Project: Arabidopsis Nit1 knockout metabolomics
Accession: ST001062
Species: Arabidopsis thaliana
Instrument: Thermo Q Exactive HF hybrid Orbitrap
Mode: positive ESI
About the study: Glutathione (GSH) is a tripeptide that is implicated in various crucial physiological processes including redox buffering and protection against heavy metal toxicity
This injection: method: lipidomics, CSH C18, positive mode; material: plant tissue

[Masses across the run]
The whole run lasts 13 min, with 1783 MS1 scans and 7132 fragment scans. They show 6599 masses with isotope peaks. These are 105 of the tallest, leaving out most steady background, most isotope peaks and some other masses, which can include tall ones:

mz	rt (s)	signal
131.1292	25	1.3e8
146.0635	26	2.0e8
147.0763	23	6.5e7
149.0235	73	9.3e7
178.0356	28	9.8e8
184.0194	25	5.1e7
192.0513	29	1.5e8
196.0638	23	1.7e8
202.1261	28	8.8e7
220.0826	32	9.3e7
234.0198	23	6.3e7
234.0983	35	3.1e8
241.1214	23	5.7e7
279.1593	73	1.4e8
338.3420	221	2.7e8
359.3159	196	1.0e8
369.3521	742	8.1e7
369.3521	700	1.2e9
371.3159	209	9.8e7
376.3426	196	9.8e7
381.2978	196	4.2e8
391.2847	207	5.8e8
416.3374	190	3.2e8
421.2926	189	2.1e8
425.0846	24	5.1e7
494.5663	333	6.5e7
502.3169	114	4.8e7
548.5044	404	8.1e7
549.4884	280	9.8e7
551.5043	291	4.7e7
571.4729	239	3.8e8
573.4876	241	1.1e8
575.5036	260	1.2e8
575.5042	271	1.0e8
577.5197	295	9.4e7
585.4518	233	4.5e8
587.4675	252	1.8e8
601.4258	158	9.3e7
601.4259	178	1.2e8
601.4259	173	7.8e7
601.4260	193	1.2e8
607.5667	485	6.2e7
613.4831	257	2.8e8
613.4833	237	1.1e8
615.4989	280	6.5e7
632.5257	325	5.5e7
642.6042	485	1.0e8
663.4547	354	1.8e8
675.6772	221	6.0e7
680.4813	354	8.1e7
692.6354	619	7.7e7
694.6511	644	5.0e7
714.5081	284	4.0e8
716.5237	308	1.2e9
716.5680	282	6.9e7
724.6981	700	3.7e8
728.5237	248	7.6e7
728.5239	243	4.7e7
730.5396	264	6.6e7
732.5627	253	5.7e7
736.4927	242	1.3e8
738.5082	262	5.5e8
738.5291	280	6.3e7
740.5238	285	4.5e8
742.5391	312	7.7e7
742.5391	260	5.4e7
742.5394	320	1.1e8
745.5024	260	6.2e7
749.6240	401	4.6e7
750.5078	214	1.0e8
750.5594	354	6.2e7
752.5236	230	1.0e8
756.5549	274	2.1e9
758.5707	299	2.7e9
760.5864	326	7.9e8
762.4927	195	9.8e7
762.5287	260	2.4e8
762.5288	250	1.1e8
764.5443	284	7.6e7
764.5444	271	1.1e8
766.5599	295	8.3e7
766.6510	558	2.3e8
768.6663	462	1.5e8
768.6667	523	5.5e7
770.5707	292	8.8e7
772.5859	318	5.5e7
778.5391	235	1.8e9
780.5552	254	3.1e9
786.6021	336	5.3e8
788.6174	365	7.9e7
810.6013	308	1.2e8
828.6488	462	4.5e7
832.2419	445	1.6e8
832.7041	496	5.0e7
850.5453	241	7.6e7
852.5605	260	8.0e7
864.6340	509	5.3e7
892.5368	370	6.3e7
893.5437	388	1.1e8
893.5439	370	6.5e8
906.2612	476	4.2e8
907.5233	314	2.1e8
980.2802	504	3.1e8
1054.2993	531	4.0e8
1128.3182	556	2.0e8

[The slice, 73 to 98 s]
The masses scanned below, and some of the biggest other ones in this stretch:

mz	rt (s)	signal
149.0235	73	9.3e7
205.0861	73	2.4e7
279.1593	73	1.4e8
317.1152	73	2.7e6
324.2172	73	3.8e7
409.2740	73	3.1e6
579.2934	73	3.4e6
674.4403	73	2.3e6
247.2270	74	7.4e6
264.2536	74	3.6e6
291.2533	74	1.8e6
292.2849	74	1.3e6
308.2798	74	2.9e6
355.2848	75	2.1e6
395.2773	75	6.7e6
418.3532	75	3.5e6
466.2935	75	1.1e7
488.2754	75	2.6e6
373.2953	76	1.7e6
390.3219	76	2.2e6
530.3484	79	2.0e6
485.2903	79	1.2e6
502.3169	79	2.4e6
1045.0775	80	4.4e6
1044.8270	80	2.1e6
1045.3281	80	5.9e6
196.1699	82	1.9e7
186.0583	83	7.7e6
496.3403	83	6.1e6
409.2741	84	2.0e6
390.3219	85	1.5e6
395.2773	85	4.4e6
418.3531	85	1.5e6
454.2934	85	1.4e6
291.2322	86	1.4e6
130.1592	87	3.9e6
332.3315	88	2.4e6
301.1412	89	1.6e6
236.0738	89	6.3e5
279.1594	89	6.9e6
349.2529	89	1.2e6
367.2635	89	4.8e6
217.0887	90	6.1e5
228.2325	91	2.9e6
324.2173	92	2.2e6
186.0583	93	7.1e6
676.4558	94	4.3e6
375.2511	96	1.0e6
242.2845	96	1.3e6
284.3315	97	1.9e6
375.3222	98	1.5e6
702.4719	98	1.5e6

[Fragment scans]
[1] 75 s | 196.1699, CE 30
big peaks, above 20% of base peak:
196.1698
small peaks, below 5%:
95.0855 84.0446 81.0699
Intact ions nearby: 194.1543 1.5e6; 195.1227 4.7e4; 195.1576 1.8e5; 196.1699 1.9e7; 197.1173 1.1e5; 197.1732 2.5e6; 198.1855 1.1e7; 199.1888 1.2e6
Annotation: Ion formula C12H22NO+; adduct and structure open. (p = 1.00).
Assigned peaks:
  196.1698 C12H22NO+ precursor
  95.0855 C7H11+
  84.0446 C4H6NO+
  81.0699 C6H9+

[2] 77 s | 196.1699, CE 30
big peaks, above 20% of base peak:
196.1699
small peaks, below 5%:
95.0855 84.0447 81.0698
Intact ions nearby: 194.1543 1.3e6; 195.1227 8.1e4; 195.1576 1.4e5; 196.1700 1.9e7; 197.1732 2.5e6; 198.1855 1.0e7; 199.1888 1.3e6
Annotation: Ion formula C12H22NO+; adduct and structure open. (p = 1.00).
Assigned peaks:
  196.1699 C12H22NO+ precursor
  95.0855 C7H11+
  84.0447 C4H6NO+
  81.0698 C6H9+

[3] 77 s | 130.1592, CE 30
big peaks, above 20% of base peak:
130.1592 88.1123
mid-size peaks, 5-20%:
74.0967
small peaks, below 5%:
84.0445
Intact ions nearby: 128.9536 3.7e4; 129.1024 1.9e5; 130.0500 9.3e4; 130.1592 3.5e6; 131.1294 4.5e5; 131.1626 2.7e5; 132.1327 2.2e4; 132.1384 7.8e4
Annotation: Ion formula C8H20N+; adduct and structure open. (p = 1.00). Likely class: Organonitrogen compounds.
Assigned peaks:
  130.1592 C8H20N+ precursor
  88.1123 C5H14N+
  74.0967 C4H12N+

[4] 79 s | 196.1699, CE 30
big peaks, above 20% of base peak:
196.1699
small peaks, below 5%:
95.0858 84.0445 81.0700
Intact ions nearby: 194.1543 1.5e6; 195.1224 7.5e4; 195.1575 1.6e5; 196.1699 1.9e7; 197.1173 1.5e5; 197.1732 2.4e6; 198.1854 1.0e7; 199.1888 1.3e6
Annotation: Ion formula C12H22NO+; adduct and structure open. (p = 1.00).
Assigned peaks:
  196.1699 C12H22NO+ precursor
  95.0858 C7H11+
  84.0445 C4H6NO+
  81.0700 C6H9+

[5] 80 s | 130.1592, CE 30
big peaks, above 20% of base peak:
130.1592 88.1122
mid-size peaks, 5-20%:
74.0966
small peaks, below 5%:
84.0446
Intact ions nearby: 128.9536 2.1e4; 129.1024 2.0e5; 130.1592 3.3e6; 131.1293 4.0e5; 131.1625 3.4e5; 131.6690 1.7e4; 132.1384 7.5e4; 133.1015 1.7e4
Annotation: Ion formula C8H20N+; adduct and structure open. (p = 1.00).
Assigned peaks:
  130.1592 C8H20N+ precursor
  88.1122 C5H14N+
  74.0966 C4H12N+

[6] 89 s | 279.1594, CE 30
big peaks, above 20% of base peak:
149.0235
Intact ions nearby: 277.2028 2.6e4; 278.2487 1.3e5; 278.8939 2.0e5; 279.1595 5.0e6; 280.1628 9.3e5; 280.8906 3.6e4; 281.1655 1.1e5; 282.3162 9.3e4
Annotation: [M+H]+ of C16H22O4; a weak lead is Dibutyl phthalate, CCCCOC(=O)c1ccccc1C(=O)OCCCC or something close to it. (p = 0.61). Likely class: Benzene and substituted derivatives.
Possible structures for C16H22O4 [M+H]+ (probability):
  Dibutyl phthalate, CCCCOC(=O)c1ccccc1C(=O)OCCCC (47%)
  Diisobutyl phthalate, CC(C)COC(=O)c1ccccc1C(=O)OCC(C)C (5%)
  Octyl hydrogen phthalate, CCCCCCCCOC(=O)c1ccccc1C(=O)O (4%)
  none of these (44%)
Assigned peaks:
  149.0235 C8H5O3+

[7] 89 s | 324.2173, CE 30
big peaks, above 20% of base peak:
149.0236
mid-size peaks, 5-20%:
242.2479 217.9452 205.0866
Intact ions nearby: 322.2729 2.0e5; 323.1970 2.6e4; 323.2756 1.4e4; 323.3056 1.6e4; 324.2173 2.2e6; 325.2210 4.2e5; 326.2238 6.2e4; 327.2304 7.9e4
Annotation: Likely Dipentyl phthalate, CCCCCOC(=O)c1ccccc1C(=O)OCCCCC or a close isomer (C18H26O4, [M+NH4]+). (p = 0.78). Likely class: Benzene and substituted derivatives. A better scan would help confirm this.
Assigned peaks:
  149.0236 C8H5O3+

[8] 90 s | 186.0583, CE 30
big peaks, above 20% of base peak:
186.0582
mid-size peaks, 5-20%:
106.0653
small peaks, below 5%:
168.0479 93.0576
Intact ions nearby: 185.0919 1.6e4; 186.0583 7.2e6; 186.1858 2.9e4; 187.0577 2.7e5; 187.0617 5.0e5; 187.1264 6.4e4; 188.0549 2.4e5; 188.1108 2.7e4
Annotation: Ion formula probably C8H12NO2S+. The call may need more than this one scan. (p = 0.71).
Assigned peaks:
  186.0582 C8H12NO2S+ precursor
  168.0479 C8H10NOS+
  106.0653 C7H8N+
  93.0576 C6H7N+•

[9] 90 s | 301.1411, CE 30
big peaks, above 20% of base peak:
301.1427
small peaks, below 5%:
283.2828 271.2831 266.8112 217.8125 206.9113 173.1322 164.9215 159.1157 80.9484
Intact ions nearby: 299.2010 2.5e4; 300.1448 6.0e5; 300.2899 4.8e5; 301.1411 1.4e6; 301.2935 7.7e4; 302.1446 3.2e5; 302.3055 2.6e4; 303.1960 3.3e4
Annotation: Ion formula C16H22NaO4+; adduct and structure open. This ion alone may not settle the call.

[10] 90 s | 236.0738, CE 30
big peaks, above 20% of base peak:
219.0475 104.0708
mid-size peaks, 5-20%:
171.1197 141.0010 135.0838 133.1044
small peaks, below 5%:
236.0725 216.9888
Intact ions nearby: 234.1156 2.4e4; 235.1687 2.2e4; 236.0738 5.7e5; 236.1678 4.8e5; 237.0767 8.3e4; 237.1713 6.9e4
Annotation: Ion formula probably C12H14NO2S+. This ion alone may not settle the call. (p = 0.67).
Assigned peaks:
  236.0725 C12H14NO2S+ precursor
  219.0475 C12H11O2S+
  141.0010 C6H5O2S+

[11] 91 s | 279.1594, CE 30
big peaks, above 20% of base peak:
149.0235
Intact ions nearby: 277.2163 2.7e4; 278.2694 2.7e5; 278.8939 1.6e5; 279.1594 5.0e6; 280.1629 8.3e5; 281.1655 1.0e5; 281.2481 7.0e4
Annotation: [M+H]+ of C16H22O4; a weak lead is Dibutyl phthalate, CCCCOC(=O)c1ccccc1C(=O)OCCCC or something close to it. (p = 0.61). Likely class: Benzene and substituted derivatives.
Possible structures for C16H22O4 [M+H]+ (probability):
  Dibutyl phthalate, CCCCOC(=O)c1ccccc1C(=O)OCCCC (47%)
  Diisobutyl phthalate, CC(C)COC(=O)c1ccccc1C(=O)OCC(C)C (5%)
  Octyl hydrogen phthalate, CCCCCCCCOC(=O)c1ccccc1C(=O)O (4%)
  none of these (44%)
Assigned peaks:
  149.0235 C8H5O3+

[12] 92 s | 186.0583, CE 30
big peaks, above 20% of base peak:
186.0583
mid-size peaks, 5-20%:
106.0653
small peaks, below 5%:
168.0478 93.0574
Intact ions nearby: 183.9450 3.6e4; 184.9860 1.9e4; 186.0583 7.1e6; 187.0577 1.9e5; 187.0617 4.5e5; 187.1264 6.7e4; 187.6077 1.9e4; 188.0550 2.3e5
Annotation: Ion formula probably C8H12NO2S+. The call may need more than this one scan. (p = 0.73).
Assigned peaks:
  186.0583 C8H12NO2S+ precursor
  168.0478 C8H10NOS+
  106.0653 C7H8N+
  93.0574 C6H7N+•

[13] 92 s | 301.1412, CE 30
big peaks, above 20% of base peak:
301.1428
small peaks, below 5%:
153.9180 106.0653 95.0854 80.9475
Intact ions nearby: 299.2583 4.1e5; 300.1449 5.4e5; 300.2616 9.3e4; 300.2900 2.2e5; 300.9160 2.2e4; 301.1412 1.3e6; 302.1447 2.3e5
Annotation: [M+Na]+ of C16H22O4; a weak lead is Dibutyl phthalate, CCCCOC(=O)c1ccccc1C(=O)OCCCC or something close to it. (p = 0.54). Likely class: Benzene and substituted derivatives. This ion alone may not settle the call.
Assigned peaks:
  301.1428 C16H22NaO4+ precursor
  95.0854 C7H11+

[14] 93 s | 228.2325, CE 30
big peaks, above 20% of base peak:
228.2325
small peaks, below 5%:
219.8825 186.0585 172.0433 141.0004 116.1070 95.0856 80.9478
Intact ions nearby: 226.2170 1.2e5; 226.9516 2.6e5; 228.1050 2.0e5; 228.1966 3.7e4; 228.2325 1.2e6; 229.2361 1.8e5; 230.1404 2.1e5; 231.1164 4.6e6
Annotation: Ion formula probably C14H30NO+.

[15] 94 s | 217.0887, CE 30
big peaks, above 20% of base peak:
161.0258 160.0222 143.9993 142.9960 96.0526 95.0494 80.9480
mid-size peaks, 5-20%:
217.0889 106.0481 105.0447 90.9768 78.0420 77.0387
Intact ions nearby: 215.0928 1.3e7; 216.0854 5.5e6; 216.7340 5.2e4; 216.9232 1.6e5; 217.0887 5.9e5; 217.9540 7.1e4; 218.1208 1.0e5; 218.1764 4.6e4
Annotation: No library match. No formula scored well. Losses from the precursor: C4H8 to 161.0258. Low-mass fragments fit 95.0494 C6H7O+.

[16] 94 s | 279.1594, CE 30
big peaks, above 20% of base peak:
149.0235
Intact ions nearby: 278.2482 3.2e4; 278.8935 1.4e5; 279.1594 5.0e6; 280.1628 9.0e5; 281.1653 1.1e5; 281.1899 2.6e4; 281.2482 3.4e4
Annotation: [M+H]+ of C16H22O4; a weak lead is Dibutyl phthalate, CCCCOC(=O)c1ccccc1C(=O)OCCCC or something close to it. (p = 0.61).
Possible structures for C16H22O4 [M+H]+ (probability):
  Dibutyl phthalate, CCCCOC(=O)c1ccccc1C(=O)OCCCC (47%)
  Diisobutyl phthalate, CC(C)COC(=O)c1ccccc1C(=O)OCC(C)C (5%)
  Octyl hydrogen phthalate, CCCCCCCCOC(=O)c1ccccc1C(=O)O (4%)
  none of these (44%)
Assigned peaks:
  149.0235 C8H5O3+

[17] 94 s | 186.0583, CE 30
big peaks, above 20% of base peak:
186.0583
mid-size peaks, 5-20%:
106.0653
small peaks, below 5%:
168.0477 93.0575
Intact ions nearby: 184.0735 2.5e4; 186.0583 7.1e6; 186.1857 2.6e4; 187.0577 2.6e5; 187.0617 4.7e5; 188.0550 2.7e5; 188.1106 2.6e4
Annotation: Ion formula probably C8H12NO2S+. The call may need more than this one scan. (p = 0.71).
Assigned peaks:
  186.0583 C8H12NO2S+ precursor
  168.0477 C8H10NOS+
  106.0653 C7H8N+
  93.0575 C6H7N+•

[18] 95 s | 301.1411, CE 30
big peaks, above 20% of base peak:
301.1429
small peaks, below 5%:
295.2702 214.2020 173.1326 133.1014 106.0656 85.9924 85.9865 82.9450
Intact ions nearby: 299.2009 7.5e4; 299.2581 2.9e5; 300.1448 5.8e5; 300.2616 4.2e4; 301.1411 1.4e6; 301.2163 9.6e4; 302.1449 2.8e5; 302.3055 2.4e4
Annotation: Ion formula C16H22NaO4+; adduct and structure open. This ion alone may not settle the call.

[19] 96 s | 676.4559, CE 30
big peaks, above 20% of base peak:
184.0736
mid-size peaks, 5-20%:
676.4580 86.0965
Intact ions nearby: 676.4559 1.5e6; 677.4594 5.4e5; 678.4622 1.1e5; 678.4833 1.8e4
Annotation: Ion formula probably C35H67NO9P+.
Assigned peaks:
  676.4580 C35H67NO9P+ precursor
  184.0736 C5H15NO4P+
  86.0965 C5H12N+

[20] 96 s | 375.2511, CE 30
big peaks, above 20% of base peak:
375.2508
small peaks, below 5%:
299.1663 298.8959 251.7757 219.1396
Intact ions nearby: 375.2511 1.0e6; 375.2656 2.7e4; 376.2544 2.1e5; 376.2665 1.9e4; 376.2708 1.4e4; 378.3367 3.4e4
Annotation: Ion formula probably C21H36NaO4+. A better scan would help confirm this.

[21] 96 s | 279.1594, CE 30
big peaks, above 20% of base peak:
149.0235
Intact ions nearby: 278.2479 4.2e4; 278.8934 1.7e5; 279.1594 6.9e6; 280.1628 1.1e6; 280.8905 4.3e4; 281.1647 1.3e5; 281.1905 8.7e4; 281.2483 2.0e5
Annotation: [M+H]+ of C16H22O4; a weak lead is Dibutyl phthalate, CCCCOC(=O)c1ccccc1C(=O)OCCCC or something close to it. (p = 0.61). Likely class: Benzene and substituted derivatives.
Possible structures for C16H22O4 [M+H]+ (probability):
  Dibutyl phthalate, CCCCOC(=O)c1ccccc1C(=O)OCCCC (47%)
  Diisobutyl phthalate, CC(C)COC(=O)c1ccccc1C(=O)OCC(C)C (5%)
  Octyl hydrogen phthalate, CCCCCCCCOC(=O)c1ccccc1C(=O)O (4%)
  none of these (44%)
Assigned peaks:
  149.0235 C8H5O3+

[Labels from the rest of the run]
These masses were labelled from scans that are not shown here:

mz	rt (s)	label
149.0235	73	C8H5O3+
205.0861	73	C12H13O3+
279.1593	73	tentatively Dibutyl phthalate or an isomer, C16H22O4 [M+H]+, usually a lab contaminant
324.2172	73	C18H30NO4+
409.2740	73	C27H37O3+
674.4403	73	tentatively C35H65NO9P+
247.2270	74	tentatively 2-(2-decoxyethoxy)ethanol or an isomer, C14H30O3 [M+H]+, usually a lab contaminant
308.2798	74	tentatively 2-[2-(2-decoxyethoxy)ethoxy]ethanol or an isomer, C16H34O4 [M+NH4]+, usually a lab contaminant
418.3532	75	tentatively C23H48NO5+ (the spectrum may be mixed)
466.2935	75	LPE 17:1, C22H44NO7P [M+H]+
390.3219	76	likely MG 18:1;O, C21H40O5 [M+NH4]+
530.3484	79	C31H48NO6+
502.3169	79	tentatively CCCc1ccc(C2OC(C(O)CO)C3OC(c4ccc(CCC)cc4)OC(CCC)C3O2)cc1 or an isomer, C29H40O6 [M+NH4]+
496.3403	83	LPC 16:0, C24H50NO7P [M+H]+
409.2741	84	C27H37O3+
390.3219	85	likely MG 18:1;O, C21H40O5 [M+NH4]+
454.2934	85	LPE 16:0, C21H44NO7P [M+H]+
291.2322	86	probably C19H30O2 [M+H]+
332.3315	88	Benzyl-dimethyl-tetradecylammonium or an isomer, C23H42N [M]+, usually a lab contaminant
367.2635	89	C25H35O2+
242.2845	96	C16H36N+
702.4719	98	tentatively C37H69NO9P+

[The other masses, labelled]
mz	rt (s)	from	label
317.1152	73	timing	probably [M+K]+ of the molecule that gives 279.1593 (tentatively Dibutyl phthalate or an isomer), usually a lab contaminant
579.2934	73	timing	probably [2M+Na]+ of the molecule that gives 279.1593 (tentatively Dibutyl phthalate or an isomer), usually a lab contaminant
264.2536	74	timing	probably [M+NH4]+ of the molecule that gives 247.2270 (tentatively 2-(2-decoxyethoxy)ethanol or an isomer), usually a lab contaminant
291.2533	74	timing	probably [M+H]+ of the molecule that gives 308.2798 (tentatively 2-[2-(2-decoxyethoxy)ethoxy]ethanol or an isomer), usually a lab contaminant
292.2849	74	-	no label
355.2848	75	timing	probably [M+H-H2O]+ of the molecule that gives 390.3219 (likely MG 18:1;O)
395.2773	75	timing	probably [M+Na]+ of the molecule that gives 390.3219 (likely MG 18:1;O)
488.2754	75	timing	probably [M+Na]+ of the molecule that gives 466.2935 (LPE 17:1)
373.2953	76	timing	probably [M+H]+ of the molecule that gives 390.3219 (likely MG 18:1;O)
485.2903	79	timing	probably [M+H]+ of the molecule that gives 502.3169 (C29H40O6)
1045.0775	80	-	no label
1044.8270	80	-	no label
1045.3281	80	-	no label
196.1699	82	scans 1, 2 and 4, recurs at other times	C12H22NO+ (perhaps background, or a peak's tail)
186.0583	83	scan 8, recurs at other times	tentatively C8H12NO2S+ (perhaps background, or a peak's tail)
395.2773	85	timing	probably [M+Na]+ of the molecule that gives 390.3219 (likely MG 18:1;O)
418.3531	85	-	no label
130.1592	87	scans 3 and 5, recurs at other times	C8H20N+ (perhaps background, or a peak's tail)
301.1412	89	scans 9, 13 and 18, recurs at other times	tentatively Dibutyl phthalate or an isomer, C16H22O4 [M+Na]+, usually a lab contaminant (perhaps background, or a peak's tail)
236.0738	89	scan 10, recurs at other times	tentatively C12H14NO2S+ (perhaps background, or a peak's tail)
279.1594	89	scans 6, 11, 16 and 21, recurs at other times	tentatively Dibutyl phthalate or an isomer, C16H22O4 [M+H]+, usually a lab contaminant (perhaps background, or a peak's tail)
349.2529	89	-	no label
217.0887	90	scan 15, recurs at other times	no label (perhaps background, or a peak's tail)
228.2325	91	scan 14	tentatively C14H30NO+
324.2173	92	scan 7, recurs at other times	likely Dipentyl phthalate or an isomer, C18H26O4 [M+NH4]+, usually a lab contaminant (perhaps background, or a peak's tail)
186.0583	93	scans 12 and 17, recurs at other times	tentatively C8H12NO2S+ (perhaps background, or a peak's tail)
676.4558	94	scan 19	tentatively C35H67NO9P+
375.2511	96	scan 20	tentatively C21H36NaO4+
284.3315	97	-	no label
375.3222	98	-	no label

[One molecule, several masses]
- At 73 s, 3 masses probably come from one molecule, tentatively Dibutyl phthalate or an isomer (C16H22O4), usually a lab contaminant: 279.1593 [M+H]+, 317.1152 [M+K]+ and 579.2934 [2M+Na]+.
- At 74 s, 2 masses probably come from one molecule, tentatively 2-(2-decoxyethoxy)ethanol or an isomer (C14H30O3), usually a lab contaminant: 247.2270 [M+H]+ and 264.2536 [M+NH4]+.
- At 74 s, 2 masses probably come from one molecule, tentatively 2-[2-(2-decoxyethoxy)ethoxy]ethanol or an isomer (C16H34O4), usually a lab contaminant: 308.2798 [M+NH4]+ and 291.2533 [M+H]+.
- At 75 s, 2 masses probably come from one molecule, LPE 17:1 (C22H44NO7P): 466.2935 [M+H]+ and 488.2754 [M+Na]+.
- At 76 s, 4 masses probably come from one molecule, likely MG 18:1;O (C21H40O5): 390.3219 [M+NH4]+, 373.2953 [M+H]+, 395.2773 [M+Na]+ and 355.2848 [M+H-H2O]+.
- At 79 s, 2 masses probably come from one molecule, tentatively CCCc1ccc(C2OC(C(O)CO)C3OC(c4ccc(CCC)cc4)OC(CCC)C3O2)cc1 or an isomer (C29H40O6): 502.3169 [M+NH4]+ and 485.2903 [M+H]+.
- At 85 s, 2 masses probably come from one molecule, likely MG 18:1;O (C21H40O5): 390.3219 [M+NH4]+ and 395.2773 [M+Na]+.